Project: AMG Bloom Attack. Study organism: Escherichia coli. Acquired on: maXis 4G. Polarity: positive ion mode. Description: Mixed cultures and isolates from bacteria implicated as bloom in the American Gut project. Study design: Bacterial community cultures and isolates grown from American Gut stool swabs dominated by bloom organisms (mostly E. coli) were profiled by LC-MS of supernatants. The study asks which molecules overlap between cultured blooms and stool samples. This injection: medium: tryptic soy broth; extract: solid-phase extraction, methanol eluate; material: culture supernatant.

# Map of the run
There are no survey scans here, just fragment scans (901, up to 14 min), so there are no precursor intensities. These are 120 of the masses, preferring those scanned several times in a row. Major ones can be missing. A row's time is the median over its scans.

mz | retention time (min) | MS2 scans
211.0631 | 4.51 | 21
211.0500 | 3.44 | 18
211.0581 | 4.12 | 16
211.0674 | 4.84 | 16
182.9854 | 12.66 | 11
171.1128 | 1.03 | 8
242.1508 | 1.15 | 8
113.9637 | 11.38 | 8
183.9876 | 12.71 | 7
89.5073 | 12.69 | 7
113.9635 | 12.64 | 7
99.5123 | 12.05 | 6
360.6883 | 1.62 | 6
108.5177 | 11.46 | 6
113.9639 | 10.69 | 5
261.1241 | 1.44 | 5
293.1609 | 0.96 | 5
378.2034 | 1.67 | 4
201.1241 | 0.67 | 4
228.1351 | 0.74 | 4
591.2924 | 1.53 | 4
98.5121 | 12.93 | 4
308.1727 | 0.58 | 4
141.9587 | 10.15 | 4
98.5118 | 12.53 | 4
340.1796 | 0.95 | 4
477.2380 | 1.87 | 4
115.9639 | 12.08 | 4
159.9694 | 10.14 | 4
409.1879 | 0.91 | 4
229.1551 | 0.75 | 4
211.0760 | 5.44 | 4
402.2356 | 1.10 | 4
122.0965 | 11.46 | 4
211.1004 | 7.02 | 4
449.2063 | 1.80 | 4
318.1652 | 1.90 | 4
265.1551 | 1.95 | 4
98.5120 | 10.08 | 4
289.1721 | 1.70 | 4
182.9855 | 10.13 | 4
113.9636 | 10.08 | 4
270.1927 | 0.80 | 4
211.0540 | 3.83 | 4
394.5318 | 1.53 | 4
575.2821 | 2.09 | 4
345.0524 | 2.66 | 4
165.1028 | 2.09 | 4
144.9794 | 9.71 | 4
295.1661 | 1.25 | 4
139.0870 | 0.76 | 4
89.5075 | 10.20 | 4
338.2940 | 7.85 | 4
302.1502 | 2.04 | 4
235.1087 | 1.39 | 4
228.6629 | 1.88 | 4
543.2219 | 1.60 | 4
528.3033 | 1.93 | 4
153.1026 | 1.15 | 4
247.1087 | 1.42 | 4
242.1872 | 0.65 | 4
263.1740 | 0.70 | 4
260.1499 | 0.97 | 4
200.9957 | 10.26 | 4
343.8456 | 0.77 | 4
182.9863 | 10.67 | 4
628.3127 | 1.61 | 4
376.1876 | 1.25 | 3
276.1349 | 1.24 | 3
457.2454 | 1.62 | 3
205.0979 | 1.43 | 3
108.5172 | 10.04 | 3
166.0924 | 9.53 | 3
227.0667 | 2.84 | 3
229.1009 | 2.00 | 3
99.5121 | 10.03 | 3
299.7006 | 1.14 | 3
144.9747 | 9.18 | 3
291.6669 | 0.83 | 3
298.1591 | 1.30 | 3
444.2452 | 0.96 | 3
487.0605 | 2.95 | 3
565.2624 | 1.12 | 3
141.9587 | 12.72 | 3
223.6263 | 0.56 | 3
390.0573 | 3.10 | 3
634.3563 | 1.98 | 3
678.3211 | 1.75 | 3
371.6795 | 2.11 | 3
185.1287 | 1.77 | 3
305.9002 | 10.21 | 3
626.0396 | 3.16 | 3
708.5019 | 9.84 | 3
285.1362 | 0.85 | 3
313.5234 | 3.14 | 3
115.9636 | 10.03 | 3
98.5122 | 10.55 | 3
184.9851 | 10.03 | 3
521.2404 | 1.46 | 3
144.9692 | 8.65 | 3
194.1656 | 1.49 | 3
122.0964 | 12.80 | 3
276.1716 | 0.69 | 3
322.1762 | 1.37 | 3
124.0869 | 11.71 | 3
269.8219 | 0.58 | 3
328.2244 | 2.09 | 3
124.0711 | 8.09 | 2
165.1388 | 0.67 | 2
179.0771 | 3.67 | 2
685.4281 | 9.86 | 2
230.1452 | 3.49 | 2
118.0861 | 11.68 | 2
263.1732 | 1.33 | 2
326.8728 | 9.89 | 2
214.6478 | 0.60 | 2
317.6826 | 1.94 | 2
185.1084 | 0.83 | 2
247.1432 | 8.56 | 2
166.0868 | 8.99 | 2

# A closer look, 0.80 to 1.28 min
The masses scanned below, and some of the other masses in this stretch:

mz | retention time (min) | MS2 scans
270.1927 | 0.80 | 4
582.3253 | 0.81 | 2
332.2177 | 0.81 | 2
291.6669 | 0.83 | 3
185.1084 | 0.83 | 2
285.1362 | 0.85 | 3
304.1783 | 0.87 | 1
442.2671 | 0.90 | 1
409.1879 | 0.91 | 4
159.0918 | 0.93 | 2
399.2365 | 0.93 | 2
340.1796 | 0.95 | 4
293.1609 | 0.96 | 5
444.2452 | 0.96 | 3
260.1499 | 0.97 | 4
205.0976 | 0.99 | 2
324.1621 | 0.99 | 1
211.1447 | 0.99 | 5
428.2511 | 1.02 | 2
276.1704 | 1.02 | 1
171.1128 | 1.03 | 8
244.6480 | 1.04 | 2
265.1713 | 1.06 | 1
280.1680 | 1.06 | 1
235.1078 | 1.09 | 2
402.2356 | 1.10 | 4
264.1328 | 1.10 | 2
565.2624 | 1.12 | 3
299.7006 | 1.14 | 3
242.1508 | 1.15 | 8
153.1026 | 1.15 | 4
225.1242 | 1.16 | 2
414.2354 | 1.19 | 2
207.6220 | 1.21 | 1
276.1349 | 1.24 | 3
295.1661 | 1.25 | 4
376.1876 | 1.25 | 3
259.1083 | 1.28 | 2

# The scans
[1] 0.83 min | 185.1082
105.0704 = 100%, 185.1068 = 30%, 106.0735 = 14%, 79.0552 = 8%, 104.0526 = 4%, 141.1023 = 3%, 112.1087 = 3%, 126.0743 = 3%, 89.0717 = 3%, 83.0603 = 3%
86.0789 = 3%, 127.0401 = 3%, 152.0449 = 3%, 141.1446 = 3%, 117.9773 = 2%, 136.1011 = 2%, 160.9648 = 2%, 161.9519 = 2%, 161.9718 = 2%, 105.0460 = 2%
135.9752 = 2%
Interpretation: Ion C12H13N2+, likely [M]+ of C12H13N2; structure open. A better scan would help confirm this.
Peaks: 79.0552 = C6H7+; 105.0704 = C8H9+ (loss of C4H4N2); 185.1068 = C12H13N2+ (precursor)
Candidates for C12H13N2 [M]+, with the chance of each: 0.43 1-[(3-methylphenyl)methyl]pyrazin-1-ium, Cc1cccc(C[n+]2ccncc2)c1; 0.10 1-[(4-methylphenyl)methyl]pyrazin-1-ium, Cc1ccc(C[n+]2ccncc2)cc1; 0.03 1-(2-phenylethyl)pyrazin-1-ium, c1ccc(CC[n+]2ccncc2)cc1; 0.44 other

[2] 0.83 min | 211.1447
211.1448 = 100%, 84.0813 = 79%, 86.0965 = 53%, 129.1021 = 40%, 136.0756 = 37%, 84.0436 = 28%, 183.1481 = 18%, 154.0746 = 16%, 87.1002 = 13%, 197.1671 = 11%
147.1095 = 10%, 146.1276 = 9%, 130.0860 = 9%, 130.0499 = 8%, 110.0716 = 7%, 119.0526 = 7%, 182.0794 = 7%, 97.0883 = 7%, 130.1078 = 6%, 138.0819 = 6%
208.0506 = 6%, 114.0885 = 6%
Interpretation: Ion formula probably C11H19N2O2+.
Peaks: 84.0436 = C4H6NO+; 84.0813 = C5H10N+; 86.0965 = C5H12N+; 129.1021 = C6H13N2O+ (loss of C5H6O); 130.0860 = C6H12NO2+ (loss of C5H7N); 136.0756 = C8H10NO+ (loss of C3H9NO); 183.1481 = C10H19N2O+ (loss of CO); 211.1448 = C11H19N2O2+ (precursor)

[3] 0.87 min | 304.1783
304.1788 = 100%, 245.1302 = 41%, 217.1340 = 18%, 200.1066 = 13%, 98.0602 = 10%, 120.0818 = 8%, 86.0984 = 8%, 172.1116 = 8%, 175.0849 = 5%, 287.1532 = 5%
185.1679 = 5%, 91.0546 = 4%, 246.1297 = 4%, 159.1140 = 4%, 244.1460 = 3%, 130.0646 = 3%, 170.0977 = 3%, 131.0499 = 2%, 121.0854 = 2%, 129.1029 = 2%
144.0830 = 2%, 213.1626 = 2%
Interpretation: [M+H]+ of C15H21N5O2; probably N=C(N)NCCCC1NC(=O)C(Cc2ccccc2)NC1=O or a near isomer. Class: Carboxylic acids and derivatives.
Peaks: 91.0546 = C7H7+; 98.0602 = C5H8NO+; 120.0818 = C8H10N+; 129.1029 = C6H13N2O+; 130.0646 = C9H8N+; 131.0499 = C9H7O+; 159.1140 = C7H15N2O2+; 170.0977 = C12H12N+; 172.1116 = C12H14N+; 200.1066 = C13H14NO+; 217.1340 = C13H17N2O+ (loss of C2H5N3O); 244.1460 = C14H18N3O+ (loss of CH4N2O); 245.1302 = C14H17N2O2+ (loss of CH5N3); 304.1788 = C15H22N5O2+ (precursor)

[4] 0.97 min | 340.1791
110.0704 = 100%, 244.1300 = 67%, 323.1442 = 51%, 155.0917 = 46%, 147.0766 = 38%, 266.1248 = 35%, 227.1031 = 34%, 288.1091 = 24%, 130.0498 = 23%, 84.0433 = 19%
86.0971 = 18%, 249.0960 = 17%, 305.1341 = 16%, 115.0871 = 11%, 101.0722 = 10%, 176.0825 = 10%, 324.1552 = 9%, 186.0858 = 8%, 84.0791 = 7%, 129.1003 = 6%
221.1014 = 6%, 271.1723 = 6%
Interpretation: Tentatively Alogliptin, Cn1c(=O)cc(N2CCCC(N)C2)n(Cc2ccccc2C#N)c1=O or a related isomer (C18H21N5O2, [M+H]+). A better scan would help confirm this.
Peaks: 84.0433 = C4H6NO+; 84.0791 = C5H10N+; 86.0971 = C5H12N+; 101.0722 = C4H9N2O+; 110.0704 = C5H8N3+; 115.0871 = C5H11N2O+; 155.0917 = C6H11N4O+; 176.0825 = C9H10N3O+; 221.1014 = C10H13N4O2+
Candidates for C18H21N5O2 [M+H]+, with the chance of each: 0.38 Alogliptin, Cn1c(=O)cc(N2CCCC(N)C2)n(Cc2ccccc2C#N)c1=O; 0.62 other

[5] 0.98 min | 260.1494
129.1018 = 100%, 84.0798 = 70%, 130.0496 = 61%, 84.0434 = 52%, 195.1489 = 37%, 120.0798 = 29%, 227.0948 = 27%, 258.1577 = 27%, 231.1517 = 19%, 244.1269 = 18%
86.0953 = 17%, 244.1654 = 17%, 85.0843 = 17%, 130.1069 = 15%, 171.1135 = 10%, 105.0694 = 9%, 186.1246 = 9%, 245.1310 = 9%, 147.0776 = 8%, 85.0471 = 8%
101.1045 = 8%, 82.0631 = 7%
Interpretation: Tentatively 1,N6-Hydroxy-epoxyoctenal-adenine, CCCCCC(O)c1cnc2c3[nH]cnc3ncn12 or a related isomer (C13H17N5O, [M+H]+). The call may need more than this one scan.
Peaks: 84.0434 = C4H6NO+; 84.0798 = C5H10N+; 86.0953 = C5H12N+; 105.0694 = C8H9+; 120.0798 = C8H10N+; 129.1018 = C6H13N2O+
Candidates for C13H17N5O [M+H]+, with the chance of each: 0.44 1,N6-Hydroxy-epoxyoctenal-adenine, CCCCCC(O)c1cnc2c3[nH]cnc3ncn12; 0.56 other

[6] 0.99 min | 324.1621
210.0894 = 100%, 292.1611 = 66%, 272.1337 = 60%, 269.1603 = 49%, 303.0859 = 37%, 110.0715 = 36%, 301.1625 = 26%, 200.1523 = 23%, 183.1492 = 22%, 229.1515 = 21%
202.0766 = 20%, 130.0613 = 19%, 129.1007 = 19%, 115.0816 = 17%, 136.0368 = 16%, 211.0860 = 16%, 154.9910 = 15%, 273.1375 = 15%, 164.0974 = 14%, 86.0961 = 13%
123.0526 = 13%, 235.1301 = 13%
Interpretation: Fragments with one fitting formula: 86.0961 C5H12N+.

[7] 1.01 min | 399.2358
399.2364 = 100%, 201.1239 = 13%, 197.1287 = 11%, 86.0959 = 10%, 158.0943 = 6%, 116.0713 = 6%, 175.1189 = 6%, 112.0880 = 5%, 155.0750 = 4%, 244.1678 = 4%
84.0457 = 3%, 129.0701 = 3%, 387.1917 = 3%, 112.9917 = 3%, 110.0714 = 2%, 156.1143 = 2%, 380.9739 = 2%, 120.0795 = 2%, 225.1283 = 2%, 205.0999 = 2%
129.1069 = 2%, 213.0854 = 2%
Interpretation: Tentatively Pyroglutamylisoleucylarginine, CCC(C)C(NC(=O)C1CCC(=O)N1)C(=O)NC(CCCN=C(N)N)C(=O)O or a related isomer (C17H30N6O5, [M+H]+).
Peaks: 84.0457 = C4H6NO+; 86.0959 = C5H12N+; 110.0714 = C5H8N3+; 116.0713 = C5H10NO2+; 120.0795 = C8H10N+; 129.0701 = C10H9+; 175.1189 = C6H15N4O2+; 197.1287 = C10H17N2O2+; 201.1239 = C9H17N2O3+; 213.0854 = C9H13N2O4+; 399.2364 = C17H31N6O5+ (precursor)
Candidates for C17H30N6O5 [M+H]+, with the chance of each: 0.15 Pyroglutamylisoleucylarginine, CCC(C)C(NC(=O)C1CCC(=O)N1)C(=O)NC(CCCN=C(N)N)C(=O)O; 0.09 CC(C)CC(NC(=O)C1CCC(=O)N1)C(=O)NC(CCCN=C(N)N)C(=O)O; 0.76 other

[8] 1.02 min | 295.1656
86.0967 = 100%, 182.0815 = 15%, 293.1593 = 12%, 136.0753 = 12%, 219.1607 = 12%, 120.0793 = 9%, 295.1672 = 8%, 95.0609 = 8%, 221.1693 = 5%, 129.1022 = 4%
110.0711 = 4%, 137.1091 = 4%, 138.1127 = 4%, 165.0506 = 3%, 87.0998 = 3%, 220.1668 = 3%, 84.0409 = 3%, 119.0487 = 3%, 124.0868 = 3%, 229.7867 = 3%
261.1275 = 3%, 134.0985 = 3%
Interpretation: Tentatively H-Leu-Tyr-OH, CC(C)CC(N)C(=O)NC(Cc1ccc(O)cc1)C(=O)O or a related isomer (C15H22N2O4, [M+H]+). Class: Carboxylic acids and derivatives.
Peaks: 86.0967 = C5H12N+; 95.0609 = C5H7N2+; 120.0793 = C8H10N+; 129.1022 = C6H13N2O+; 136.0753 = C8H10NO+; 182.0815 = C9H12NO3+; 295.1672 = C15H23N2O4+ (precursor)

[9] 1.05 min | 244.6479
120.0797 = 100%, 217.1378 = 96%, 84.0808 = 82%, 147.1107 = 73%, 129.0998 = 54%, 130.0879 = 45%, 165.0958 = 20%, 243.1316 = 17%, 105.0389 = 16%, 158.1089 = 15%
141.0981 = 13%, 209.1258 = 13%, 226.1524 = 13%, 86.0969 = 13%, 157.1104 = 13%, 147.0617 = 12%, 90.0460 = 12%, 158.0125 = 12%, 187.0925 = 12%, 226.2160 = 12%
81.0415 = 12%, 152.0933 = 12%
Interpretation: Unknown.

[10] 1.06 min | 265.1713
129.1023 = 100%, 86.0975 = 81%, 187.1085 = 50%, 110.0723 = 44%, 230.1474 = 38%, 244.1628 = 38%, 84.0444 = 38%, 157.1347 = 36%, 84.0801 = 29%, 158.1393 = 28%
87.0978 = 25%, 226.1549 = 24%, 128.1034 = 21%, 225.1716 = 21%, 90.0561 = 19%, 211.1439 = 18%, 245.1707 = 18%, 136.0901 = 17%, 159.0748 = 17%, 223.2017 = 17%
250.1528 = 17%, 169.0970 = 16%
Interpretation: Fragments with one fitting formula: 157.1347 C8H17N2O+, 90.0561 C3H8NO2+, 86.0975 C5H12N+, 84.0801 C5H10N+. Possible markers: 86.0975 (leucine or isoleucine immonium), 84.0801 (lysine or pipecolate immonium).

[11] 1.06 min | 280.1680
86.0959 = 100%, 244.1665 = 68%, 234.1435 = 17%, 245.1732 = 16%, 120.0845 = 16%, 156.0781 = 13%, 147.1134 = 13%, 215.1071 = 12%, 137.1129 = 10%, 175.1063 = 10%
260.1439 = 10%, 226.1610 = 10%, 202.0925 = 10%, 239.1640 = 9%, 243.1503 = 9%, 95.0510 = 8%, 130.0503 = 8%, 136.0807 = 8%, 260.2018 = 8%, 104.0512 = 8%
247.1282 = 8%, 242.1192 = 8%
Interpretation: Candidate ion formulas, none certain: C19H22NO+ 0.36. Fragments with one fitting formula: 86.0959 C5H12N+. Possible markers: 86.0959 (leucine or isoleucine immonium).

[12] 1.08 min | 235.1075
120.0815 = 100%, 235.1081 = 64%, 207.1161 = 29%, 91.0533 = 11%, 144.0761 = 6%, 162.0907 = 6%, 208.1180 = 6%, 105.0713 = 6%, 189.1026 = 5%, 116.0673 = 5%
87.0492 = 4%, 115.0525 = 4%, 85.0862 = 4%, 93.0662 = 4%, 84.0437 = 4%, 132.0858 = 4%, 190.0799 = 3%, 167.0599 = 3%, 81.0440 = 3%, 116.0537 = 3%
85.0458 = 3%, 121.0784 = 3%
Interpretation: Ion C12H15N2O3+, likely [M+H]+ of C12H14N2O3; structure open. Class: Carboxylic acids and derivatives.
Peaks: 91.0533 = C7H7+; 105.0713 = C8H9+; 115.0525 = C9H7+; 120.0815 = C8H10N+; 162.0907 = C10H12NO+ (loss of C2H3NO2); 189.1026 = C11H13N2O+ (loss of CH2O2); 235.1081 = C12H15N2O3+ (precursor)
Candidates for C12H14N2O3 [M+H]+, with the chance of each: 0.34 CYCLO(-PHE-SER), O=C1NC(Cc2ccccc2)C(=O)NC1CO; 0.03 NC1C(=O)NC(Cc2ccccc2)COC1=O (in silico); 0.63 other

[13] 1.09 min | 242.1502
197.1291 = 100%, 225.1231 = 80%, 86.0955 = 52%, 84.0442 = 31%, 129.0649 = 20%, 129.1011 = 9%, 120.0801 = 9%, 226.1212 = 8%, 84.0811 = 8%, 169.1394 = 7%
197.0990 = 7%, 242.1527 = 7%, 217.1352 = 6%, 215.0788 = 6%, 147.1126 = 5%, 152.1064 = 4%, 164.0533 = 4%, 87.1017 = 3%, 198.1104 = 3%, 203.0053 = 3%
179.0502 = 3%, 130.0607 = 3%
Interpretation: Tentatively CC(C)CC1NC(=O)C(CCC(N)=O)NC1=O or a related isomer (C11H19N3O3, [M+H]+). Class: Carboxylic acids and derivatives.
Peaks: 84.0442 = C4H6NO+; 84.0811 = C5H10N+; 86.0955 = C5H12N+; 120.0801 = C8H10N+; 129.0649 = C5H9N2O2+; 129.1011 = C6H13N2O+; 147.1126 = C6H15N2O2+ (loss of C5H5NO); 152.1064 = C9H14NO+ (loss of C2H6N2O2); 197.1291 = C10H17N2O2+ (loss of CH3NO); 225.1231 = C11H17N2O3+ (loss of NH3)

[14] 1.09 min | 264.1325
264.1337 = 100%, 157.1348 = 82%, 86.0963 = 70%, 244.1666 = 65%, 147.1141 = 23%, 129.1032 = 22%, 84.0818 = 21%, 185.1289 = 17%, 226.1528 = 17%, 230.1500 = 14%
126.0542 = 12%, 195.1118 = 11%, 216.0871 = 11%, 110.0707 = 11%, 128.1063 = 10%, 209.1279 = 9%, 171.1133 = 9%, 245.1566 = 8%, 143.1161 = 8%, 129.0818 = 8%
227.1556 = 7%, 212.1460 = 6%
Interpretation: Appears at about the same time as scan 13, and the two masses fit one molecule, C11H19N3O3, as [M+H]+ there and [M+Na]+ here. That would make the ion C11H19N3NaO3+.
Peaks: 84.0818 = C5H10N+; 86.0963 = C5H12N+; 110.0707 = C5H8N3+; 126.0542 = C6H8NO2+; 128.1063 = C7H14NO+; 129.1032 = C6H13N2O+; 143.1161 = C7H15N2O+; 157.1348 = C8H17N2O+; 171.1133 = C8H15N2O2+ (loss of C3H4NNaO); 185.1289 = C9H17N2O2+ (loss of C2H2NNaO); 209.1279 = C11H17N2O2+ (loss of H2NNaO); 264.1337 = C11H19N3NaO3+ (precursor)

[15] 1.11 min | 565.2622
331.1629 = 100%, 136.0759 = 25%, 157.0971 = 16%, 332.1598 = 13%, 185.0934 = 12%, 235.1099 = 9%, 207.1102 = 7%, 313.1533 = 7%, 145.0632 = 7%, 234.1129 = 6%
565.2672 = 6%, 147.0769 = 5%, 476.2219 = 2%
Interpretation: Ion C25H37N6O9+, likely [M+H]+ of C25H36N6O9; structure open. Class: Polypeptides.
Peaks: 136.0759 = C8H10NO+; 147.0769 = C5H11N2O3+; 157.0971 = C7H13N2O2+; 185.0934 = C8H13N2O3+; 234.1129 = C13H16NO3+; 235.1099 = C17H15O+; 313.1533 = C18H21N2O3+; 332.1598 = C17H22N3O4+
Candidates for C25H36N6O9 [M+H]+, with the chance of each: 0.10 CC(N)C(=O)NC(Cc1ccc(O)cc1)C(=O)N1CCCC1C(=O)NC(CO)C(=O)NCC(=O)NC(C)C(=O)O (in silico); 0.03 CC(NC(=O)CNC(=O)C(CO)NC(=O)C1CCCN1C(=O)C(C)NC(=O)C(N)Cc1ccc(O)cc1)C(=O)O (in silico); 0.87 other

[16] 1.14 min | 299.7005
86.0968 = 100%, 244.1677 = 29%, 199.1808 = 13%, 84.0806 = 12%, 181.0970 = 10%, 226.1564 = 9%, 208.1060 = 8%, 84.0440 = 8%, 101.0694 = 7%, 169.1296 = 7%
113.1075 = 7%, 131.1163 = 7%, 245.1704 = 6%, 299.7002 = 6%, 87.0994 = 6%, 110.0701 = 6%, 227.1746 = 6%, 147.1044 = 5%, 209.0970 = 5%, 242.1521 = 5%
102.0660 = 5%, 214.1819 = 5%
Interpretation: Fragments with one fitting formula: 86.0968 C5H12N+, 84.0806 C5H10N+. Possible markers: 86.0968 (leucine or isoleucine immonium).

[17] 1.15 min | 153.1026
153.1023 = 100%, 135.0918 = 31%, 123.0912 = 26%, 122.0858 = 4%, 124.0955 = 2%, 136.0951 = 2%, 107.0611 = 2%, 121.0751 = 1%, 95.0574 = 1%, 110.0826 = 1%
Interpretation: Ion C8H13N2O+, likely [M+H]+ of C8H12N2O; structure open.
Peaks: 107.0611 = C6H7N2+ (loss of C2H6O); 121.0751 = C7H9N2+ (loss of CH4O); 123.0912 = C7H11N2+ (loss of CH2O); 135.0918 = C8H11N2+ (loss of H2O); 153.1023 = C8H13N2O+ (precursor)

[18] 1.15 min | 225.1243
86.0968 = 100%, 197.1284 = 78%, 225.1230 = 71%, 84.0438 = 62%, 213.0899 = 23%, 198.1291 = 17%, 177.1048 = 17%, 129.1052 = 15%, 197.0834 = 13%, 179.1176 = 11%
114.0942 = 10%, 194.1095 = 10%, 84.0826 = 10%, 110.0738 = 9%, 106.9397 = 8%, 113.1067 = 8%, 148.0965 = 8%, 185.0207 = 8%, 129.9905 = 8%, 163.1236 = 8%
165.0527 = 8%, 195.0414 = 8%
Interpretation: Appears at about the same time as scan 13, and the two masses fit one molecule, C11H19N3O3, as [M+H]+ there and [M+H-NH3]+ here. The ion is then C11H17N2O3+.
Peaks: 84.0438 = C4H6NO+; 86.0968 = C5H12N+; 113.1067 = C6H13N2+; 148.0965 = C6H14NO3+ (loss of C5H3N); 163.1236 = C10H15N2+ (loss of CH2O3); 165.0527 = C9H9O3+ (loss of C2H8N2); 179.1176 = C10H15N2O+ (loss of CH2O2); 197.1284 = C10H17N2O2+ (loss of CO); 225.1230 = C11H17N2O3+ (precursor)
Candidates for C11H18N2O4 [M+H-H2O]+, with the chance of each: 0.14 Pyroglutamylleucine, CC(C)CC(NC(=O)C1CCC(=O)N1)C(=O)O; 0.86 other

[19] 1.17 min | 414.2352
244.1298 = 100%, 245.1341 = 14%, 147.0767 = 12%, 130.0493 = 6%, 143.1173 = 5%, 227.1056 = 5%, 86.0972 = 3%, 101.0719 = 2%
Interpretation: Ion C18H32N5O6+, likely [M+H]+ of C18H31N5O6; structure open. Class: Polypeptides.
Peaks: 130.0493 = C5H8NO3+; 143.1173 = C7H15N2O+; 147.0767 = C5H11N2O3+; 227.1056 = C15H15O2+; 244.1298 = C10H18N3O4+
Candidates for C18H31N5O6 [M+H]+, with the chance of each: 0.11 CCC(C)C(NC(=O)CN)C(=O)N1CCCC1C(=O)NC(CCC(N)=O)C(=O)O (in silico); 0.05 CC(C)CC(NC(=O)CN)C(=O)N1CCCC1C(=O)NC(CCC(N)=O)C(=O)O (in silico); 0.84 other

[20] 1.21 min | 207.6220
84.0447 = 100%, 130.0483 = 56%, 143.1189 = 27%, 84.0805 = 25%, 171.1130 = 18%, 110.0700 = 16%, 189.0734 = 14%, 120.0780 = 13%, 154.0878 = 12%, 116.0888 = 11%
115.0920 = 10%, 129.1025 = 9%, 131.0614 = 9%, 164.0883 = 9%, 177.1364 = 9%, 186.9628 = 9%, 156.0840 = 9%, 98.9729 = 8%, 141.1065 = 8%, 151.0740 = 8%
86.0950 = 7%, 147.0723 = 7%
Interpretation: Unassigned.

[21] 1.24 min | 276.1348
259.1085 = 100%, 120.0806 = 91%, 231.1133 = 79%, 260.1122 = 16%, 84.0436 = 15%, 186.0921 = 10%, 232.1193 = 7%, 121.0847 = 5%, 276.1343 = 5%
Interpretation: The ion is C14H18N3O3+. Class: Carboxylic acids and derivatives.
Peaks: 84.0436 = C4H6NO+; 120.0806 = C8H10N+; 186.0921 = C12H12NO+ (loss of C2H6N2O2); 231.1133 = C13H15N2O2+ (loss of CH3NO); 259.1085 = C14H15N2O3+ (loss of NH3); 276.1343 = C14H18N3O3+ (precursor)

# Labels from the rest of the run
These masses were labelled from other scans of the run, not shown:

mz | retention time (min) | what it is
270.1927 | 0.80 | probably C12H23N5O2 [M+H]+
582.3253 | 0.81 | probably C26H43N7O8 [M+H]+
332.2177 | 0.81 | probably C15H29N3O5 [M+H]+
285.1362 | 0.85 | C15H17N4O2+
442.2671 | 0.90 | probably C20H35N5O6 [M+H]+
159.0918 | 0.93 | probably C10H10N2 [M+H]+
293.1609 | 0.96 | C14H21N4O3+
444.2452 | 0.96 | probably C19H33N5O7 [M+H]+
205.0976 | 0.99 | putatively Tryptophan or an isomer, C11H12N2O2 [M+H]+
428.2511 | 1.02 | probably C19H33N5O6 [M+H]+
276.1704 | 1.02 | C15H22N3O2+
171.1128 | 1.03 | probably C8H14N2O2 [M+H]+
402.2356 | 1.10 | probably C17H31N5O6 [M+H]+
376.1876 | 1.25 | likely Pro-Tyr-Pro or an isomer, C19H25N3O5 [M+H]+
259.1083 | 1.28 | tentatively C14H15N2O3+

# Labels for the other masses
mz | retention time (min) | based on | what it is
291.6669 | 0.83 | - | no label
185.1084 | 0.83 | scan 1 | probably C12H13N2 [M]+
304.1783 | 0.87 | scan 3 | likely N=C(N)NCCCC1NC(=O)C(Cc2ccccc2)NC1=O or an isomer, C15H21N5O2 [M+H]+
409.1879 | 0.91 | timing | probably [2M+H]+ of the molecule that gives 205.0976 (putatively Tryptophan or an isomer)
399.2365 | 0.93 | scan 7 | tentatively Pyroglutamylisoleucylarginine or an isomer, C17H30N6O5 [M+H]+
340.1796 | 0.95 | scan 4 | tentatively Alogliptin or an isomer, C18H21N5O2 [M+H]+
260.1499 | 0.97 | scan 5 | tentatively 1,N6-Hydroxy-epoxyoctenal-adenine or an isomer, C13H17N5O [M+H]+
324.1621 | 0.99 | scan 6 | no label
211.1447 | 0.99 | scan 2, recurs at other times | tentatively C11H19N2O2+ (perhaps background, or a peak's tail)
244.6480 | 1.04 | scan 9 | no label
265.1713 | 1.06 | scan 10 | no label
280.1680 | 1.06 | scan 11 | no label
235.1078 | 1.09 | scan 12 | probably C12H14N2O3 [M+H]+
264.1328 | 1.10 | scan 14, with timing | probably [M+Na]+ of the molecule that gives 242.1508 (tentatively CC(C)CC1NC(=O)C(CCC(N)=O)NC1=O or an isomer)
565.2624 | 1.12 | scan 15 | probably C25H36N6O9 [M+H]+
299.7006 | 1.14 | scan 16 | no label
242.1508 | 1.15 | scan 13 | tentatively CC(C)CC1NC(=O)C(CCC(N)=O)NC1=O or an isomer, C11H19N3O3 [M+H]+
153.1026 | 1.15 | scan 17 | probably C8H12N2O [M+H]+
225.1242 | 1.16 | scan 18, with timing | probably [M+H-NH3]+ of the molecule that gives 242.1508 (tentatively CC(C)CC1NC(=O)C(CCC(N)=O)NC1=O or an isomer)
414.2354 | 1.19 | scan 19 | probably C18H31N5O6 [M+H]+
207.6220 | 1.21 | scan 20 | no label
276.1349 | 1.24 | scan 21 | C14H18N3O3+
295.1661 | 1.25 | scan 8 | tentatively H-Leu-Tyr-OH or an isomer, C15H22N2O4 [M+H]+

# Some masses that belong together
- At 0.99 min, 2 masses probably come from one molecule, putatively Tryptophan or an isomer (C11H12N2O2): 205.0976 [M+H]+ and 409.1879 [2M+H]+.
- At 1.15 min, 3 masses probably come from one molecule, tentatively CC(C)CC1NC(=O)C(CCC(N)=O)NC1=O or an isomer (C11H19N3O3): 242.1508 [M+H]+, 264.1328 [M+Na]+ and 225.1242 [M+H-NH3]+.